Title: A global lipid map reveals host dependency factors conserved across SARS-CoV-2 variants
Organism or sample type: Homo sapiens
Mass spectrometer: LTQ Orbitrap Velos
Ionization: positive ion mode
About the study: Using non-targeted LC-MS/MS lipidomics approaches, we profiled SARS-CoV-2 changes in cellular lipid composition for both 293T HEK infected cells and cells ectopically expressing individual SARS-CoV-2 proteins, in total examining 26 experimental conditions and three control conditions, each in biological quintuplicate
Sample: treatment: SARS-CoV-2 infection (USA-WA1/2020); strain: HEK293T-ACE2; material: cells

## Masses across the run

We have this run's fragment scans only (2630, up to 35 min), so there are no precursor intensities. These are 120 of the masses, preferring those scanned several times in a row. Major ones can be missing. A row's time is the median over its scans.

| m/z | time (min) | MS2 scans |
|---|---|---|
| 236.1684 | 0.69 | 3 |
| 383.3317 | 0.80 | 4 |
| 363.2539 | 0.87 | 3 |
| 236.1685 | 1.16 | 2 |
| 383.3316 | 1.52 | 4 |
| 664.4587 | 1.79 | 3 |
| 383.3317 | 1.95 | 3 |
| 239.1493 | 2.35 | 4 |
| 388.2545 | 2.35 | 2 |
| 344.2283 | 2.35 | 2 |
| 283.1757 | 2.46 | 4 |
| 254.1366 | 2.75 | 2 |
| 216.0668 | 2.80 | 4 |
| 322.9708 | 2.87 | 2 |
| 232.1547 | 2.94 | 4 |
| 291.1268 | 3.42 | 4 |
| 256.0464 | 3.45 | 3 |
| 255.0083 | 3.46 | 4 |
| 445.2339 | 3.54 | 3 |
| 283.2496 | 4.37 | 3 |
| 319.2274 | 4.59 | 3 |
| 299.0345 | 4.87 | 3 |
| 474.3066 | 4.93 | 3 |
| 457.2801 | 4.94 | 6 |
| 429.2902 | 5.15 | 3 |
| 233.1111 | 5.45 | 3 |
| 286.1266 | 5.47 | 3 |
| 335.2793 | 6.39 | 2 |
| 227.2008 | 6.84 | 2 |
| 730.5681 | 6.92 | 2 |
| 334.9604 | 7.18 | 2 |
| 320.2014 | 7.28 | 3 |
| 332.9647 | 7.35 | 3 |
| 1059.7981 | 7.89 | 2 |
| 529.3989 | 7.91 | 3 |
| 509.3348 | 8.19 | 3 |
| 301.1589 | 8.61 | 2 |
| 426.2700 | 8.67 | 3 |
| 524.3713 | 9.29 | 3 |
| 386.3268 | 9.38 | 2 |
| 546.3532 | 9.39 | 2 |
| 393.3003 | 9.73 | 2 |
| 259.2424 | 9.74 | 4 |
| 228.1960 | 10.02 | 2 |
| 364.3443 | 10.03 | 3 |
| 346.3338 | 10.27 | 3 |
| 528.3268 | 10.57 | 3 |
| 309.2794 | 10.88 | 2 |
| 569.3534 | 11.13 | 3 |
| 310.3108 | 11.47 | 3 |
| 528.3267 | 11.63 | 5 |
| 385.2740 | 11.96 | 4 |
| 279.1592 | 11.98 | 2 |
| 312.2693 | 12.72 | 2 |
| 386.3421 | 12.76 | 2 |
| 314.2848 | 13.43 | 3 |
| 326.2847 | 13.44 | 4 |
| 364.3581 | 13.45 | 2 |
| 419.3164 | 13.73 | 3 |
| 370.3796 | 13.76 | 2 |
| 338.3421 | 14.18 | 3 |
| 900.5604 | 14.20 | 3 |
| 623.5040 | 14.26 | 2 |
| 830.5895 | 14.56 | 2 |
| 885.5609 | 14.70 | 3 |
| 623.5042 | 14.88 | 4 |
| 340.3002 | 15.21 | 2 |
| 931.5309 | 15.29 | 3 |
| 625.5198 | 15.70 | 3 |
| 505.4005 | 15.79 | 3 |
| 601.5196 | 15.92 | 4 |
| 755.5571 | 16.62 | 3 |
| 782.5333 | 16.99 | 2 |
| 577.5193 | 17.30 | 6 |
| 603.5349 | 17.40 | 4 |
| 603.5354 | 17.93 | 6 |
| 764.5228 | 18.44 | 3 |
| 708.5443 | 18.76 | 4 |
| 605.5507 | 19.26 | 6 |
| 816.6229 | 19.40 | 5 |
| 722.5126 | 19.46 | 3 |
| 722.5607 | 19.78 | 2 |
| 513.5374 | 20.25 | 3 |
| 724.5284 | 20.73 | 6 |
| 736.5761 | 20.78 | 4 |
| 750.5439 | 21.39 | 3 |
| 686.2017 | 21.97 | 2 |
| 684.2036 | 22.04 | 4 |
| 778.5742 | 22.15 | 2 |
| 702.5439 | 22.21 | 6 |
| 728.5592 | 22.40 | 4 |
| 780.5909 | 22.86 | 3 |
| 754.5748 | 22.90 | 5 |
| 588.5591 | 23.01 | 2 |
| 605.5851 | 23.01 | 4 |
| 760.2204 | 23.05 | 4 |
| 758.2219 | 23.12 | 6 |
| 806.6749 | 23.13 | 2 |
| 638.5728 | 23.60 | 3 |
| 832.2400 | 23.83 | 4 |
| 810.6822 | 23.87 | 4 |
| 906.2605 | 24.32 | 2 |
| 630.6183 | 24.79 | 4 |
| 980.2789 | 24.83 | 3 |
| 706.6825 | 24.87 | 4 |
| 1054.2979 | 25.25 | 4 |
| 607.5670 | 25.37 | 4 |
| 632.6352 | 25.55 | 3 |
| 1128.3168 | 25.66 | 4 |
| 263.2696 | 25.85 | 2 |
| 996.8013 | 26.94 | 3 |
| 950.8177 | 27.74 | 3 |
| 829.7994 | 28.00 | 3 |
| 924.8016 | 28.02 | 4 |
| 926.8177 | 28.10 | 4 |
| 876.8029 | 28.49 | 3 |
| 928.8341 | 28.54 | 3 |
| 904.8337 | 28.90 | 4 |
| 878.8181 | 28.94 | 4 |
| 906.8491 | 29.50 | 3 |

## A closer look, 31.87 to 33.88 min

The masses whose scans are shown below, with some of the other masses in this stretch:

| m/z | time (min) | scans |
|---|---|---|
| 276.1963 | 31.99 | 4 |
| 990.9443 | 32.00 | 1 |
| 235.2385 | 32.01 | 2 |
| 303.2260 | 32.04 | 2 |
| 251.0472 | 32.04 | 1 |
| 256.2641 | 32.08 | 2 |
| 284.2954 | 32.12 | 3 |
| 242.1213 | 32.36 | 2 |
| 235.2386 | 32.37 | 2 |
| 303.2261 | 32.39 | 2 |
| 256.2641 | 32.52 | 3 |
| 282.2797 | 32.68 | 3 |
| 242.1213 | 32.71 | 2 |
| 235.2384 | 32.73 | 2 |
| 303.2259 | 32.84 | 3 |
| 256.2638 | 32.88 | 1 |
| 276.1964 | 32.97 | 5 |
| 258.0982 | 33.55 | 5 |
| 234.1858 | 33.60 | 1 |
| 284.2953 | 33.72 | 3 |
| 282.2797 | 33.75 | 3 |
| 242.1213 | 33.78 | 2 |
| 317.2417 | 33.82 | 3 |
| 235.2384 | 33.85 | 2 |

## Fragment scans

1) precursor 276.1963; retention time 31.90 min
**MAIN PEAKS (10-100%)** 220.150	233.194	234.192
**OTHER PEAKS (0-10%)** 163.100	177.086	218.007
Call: Ion formula C17H26NO2+; adduct and structure open. This scan alone may not settle the call. Some main peaks are unassigned, so the spectrum may be mixed.

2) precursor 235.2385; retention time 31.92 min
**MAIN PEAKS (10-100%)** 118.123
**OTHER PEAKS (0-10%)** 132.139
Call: Ion formula probably C12H31N2O2+. (p = 0.81).
Assigned peaks: 118.123 = C6H16NO+ | 132.139 = C7H18NO+

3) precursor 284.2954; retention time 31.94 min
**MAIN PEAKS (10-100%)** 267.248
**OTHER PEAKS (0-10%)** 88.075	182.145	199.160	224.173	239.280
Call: Ion formula probably C18H38NO+. Some main peaks are unassigned, so the spectrum may be mixed.

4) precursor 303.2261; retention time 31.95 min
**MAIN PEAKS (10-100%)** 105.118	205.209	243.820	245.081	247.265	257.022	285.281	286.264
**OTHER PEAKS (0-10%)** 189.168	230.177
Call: Ion formula probably C13H32N2NaO4+. This ion alone may not settle the call. Some main peaks are unassigned, so the spectrum may be mixed.

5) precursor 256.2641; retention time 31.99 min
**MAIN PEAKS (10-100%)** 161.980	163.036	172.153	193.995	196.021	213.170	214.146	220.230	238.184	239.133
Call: Ion formula probably C16H34NO+. This scan alone may not settle the call. Some main peaks are unassigned, so the spectrum may be mixed.

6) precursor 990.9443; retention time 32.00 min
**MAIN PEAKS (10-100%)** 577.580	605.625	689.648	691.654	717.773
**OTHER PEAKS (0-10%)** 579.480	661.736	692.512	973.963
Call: Ion formula C63H124NO6+; adduct and structure open. (p = 0.92). Class: Glycerolipids.
Assigned peaks: 605.625 = C41H81O2+ | 689.648 = C45H85O4+

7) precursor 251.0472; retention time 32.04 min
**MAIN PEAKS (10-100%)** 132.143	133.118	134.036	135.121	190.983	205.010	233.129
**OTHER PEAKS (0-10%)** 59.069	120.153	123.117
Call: No annotation.

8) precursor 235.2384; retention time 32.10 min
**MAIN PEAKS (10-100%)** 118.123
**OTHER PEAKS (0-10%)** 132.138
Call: Ion formula probably C12H31N2O2+. (p = 0.81).
Assigned peaks: 118.123 = C6H16NO+ | 132.138 = C7H18NO+

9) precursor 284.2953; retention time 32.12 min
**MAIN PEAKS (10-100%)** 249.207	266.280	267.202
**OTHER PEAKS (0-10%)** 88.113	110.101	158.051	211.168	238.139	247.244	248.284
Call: Ion formula probably C18H38NO+. Some main peaks are unassigned, so the spectrum may be mixed.

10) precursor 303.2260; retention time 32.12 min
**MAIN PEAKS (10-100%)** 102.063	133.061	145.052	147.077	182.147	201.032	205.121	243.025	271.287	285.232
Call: Ion formula probably C13H32N2NaO4+. This ion alone may not settle the call. Some main peaks are unassigned, so the spectrum may be mixed.

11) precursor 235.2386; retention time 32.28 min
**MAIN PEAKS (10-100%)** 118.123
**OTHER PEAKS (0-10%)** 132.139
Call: Ion formula probably C12H31N2O2+. (p = 0.81).
Assigned peaks: 118.123 = C6H16NO+ | 132.139 = C7H18NO+

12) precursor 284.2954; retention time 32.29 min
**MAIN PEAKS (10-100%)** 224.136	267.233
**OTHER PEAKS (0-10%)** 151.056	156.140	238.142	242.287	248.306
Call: Ion formula probably C18H38NO+. This scan alone may not settle the call. Some main peaks are unassigned, so the spectrum may be mixed.

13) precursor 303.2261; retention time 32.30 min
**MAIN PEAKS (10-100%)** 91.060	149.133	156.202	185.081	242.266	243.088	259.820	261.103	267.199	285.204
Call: Ion formula probably C13H32N2NaO4+. This ion alone may not settle the call. Some main peaks are unassigned, so the spectrum may be mixed.

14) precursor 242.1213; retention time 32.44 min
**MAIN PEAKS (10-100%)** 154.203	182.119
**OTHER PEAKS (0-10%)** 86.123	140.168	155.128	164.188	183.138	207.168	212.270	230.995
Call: Likely formula C12H19NO2S ([M+H]+, ion C12H20NO2S+). This scan alone may not settle the call. (p = 0.76).
Assigned peaks: 182.119 = C10H16NO2+ | 183.138 = C11H19O2+

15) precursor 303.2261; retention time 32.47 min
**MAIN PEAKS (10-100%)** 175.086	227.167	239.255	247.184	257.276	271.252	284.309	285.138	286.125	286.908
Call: Ion formula probably C13H32N2NaO4+. This ion alone may not settle the call. Some main peaks are unassigned, so the spectrum may be mixed.

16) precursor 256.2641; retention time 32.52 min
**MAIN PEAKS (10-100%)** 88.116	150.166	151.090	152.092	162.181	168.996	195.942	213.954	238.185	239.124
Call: Ion formula probably C16H34NO+. This scan alone may not settle the call. Some main peaks are unassigned, so the spectrum may be mixed.

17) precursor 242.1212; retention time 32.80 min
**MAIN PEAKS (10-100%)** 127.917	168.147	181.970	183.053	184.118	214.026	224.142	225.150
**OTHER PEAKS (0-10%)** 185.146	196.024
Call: Ion formula probably C12H20NO2S+. This scan alone may not settle the call. Some main peaks are unassigned, so the spectrum may be mixed.

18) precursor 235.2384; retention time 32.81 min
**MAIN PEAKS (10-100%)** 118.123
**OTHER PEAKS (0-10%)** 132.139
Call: Ion formula probably C12H31N2O2+. (p = 0.81).
Assigned peaks: 118.123 = C6H16NO+ | 132.139 = C7H18NO+

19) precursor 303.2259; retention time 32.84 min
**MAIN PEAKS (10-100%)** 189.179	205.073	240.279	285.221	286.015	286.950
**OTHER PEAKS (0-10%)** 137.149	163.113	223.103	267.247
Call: Ion formula probably C13H32N2NaO4+. This ion alone may not settle the call. Some main peaks are unassigned, so the spectrum may be mixed.

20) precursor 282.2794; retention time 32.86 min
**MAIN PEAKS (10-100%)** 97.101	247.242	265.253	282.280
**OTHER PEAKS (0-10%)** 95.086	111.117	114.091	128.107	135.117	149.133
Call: A weak lead: FA 18:1 amide, C18H35NO, [M+H]+. (p = 0.61).
Assigned peaks: 95.086 = C7H11+ | 97.101 = C7H13+ | 111.117 = C8H15+ | 114.091 = C6H12NO+ | 128.107 = C7H14NO+ | 135.117 = C10H15+ | 149.133 = C11H17+ | 247.242 = C18H31+ | 265.253 = C18H33O+ | 282.280 = precursor

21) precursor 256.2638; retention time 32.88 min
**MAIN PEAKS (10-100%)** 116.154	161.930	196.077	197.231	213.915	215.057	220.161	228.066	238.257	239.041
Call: Ion formula probably C16H34NO+. Some main peaks are unassigned, so the spectrum may be mixed.

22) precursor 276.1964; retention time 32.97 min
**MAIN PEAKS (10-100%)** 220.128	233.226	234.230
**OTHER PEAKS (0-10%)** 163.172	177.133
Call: Ion formula C17H26NO2+; adduct and structure open. This scan alone may not settle the call. Some main peaks are unassigned, so the spectrum may be mixed.

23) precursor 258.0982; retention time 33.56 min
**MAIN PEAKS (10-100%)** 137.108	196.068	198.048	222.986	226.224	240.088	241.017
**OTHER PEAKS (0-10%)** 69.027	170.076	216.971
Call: Losses from the precursor: H2O to 240.088. Fragments with one fitting formula: 137.108 C8H13N2+.

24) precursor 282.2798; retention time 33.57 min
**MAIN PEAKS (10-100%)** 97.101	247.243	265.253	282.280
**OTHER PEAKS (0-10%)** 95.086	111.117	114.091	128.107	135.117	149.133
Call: A weak lead: FA 18:1 amide, C18H35NO, [M+H]+. (p = 0.61).
Assigned peaks: 95.086 = C7H11+ | 97.101 = C7H13+ | 111.117 = C8H15+ | 114.091 = C6H12NO+ | 128.107 = C7H14NO+ | 135.117 = C10H15+ | 149.133 = C11H17+ | 247.243 = C18H31+ | 265.253 = C18H33O+ | 282.280 = precursor

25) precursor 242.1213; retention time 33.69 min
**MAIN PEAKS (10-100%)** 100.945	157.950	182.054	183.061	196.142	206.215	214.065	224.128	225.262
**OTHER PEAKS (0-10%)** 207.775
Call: Ion formula probably C12H20NO2S+. This scan alone may not settle the call. Some main peaks are unassigned, so the spectrum may be mixed.

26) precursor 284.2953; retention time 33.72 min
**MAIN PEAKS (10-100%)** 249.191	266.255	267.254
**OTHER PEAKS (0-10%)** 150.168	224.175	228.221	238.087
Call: Ion formula probably C18H38NO+.

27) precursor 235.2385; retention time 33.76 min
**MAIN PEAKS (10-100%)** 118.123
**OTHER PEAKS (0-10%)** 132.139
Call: Ion formula probably C12H31N2O2+. (p = 0.70).
Assigned peaks: 118.123 = C6H16NO+ | 132.139 = C7H18NO+

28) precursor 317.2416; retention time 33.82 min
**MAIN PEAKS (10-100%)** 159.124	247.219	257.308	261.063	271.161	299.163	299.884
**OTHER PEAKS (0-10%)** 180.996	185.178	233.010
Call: No annotation.

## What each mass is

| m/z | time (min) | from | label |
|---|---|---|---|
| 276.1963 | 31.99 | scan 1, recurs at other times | probably C17H26NO2+ (the spectrum may be mixed) (perhaps background, or a peak's tail) |
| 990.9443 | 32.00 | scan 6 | C63H124NO6+ |
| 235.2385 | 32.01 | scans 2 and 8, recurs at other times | tentatively C12H31N2O2+ (perhaps background, or a peak's tail) |
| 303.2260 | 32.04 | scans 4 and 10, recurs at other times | tentatively C13H32N2NaO4+ (the spectrum may be mixed) (perhaps background, or a peak's tail) |
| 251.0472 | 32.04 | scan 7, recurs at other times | unknown (perhaps background, or a peak's tail) |
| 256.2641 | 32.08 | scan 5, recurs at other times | tentatively C16H34NO+ (the spectrum may be mixed) (perhaps background, or a peak's tail) |
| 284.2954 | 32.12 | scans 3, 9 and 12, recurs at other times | tentatively C18H38NO+ (the spectrum may be mixed) (perhaps background, or a peak's tail) |
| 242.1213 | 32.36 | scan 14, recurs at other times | probably C12H19NO2S [M+H]+ (perhaps background, or a peak's tail) |
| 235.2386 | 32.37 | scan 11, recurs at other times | tentatively C12H31N2O2+ (perhaps background, or a peak's tail) |
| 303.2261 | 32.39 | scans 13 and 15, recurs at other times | tentatively C13H32N2NaO4+ (the spectrum may be mixed) (perhaps background, or a peak's tail) |
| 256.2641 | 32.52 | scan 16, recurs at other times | tentatively C16H34NO+ (the spectrum may be mixed) (perhaps background, or a peak's tail) |
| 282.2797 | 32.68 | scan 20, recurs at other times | tentatively FA 18:1 amide, C18H35NO [M+H]+, usually a lab contaminant (perhaps background, or a peak's tail) |
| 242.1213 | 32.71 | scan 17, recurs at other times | tentatively C12H20NO2S+ (the spectrum may be mixed) (perhaps background, or a peak's tail) |
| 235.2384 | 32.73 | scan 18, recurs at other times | tentatively C12H31N2O2+ (perhaps background, or a peak's tail) |
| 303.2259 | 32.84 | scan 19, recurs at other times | tentatively C13H32N2NaO4+ (the spectrum may be mixed) (perhaps background, or a peak's tail) |
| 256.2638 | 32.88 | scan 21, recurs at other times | tentatively C16H34NO+ (the spectrum may be mixed) (perhaps background, or a peak's tail) |
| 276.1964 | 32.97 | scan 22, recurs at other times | probably C17H26NO2+ (the spectrum may be mixed) (perhaps background, or a peak's tail) |
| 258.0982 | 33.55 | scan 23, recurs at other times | unknown (perhaps background, or a peak's tail) |
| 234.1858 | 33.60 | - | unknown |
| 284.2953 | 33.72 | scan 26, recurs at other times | tentatively C18H38NO+ (perhaps background, or a peak's tail) |
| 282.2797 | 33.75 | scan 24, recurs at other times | tentatively FA 18:1 amide, C18H35NO [M+H]+, usually a lab contaminant (perhaps background, or a peak's tail) |
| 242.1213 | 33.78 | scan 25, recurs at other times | tentatively C12H20NO2S+ (the spectrum may be mixed) (perhaps background, or a peak's tail) |
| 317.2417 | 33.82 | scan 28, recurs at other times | unknown (perhaps background, or a peak's tail) |
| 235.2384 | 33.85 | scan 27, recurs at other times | tentatively C12H31N2O2+ (perhaps background, or a peak's tail) |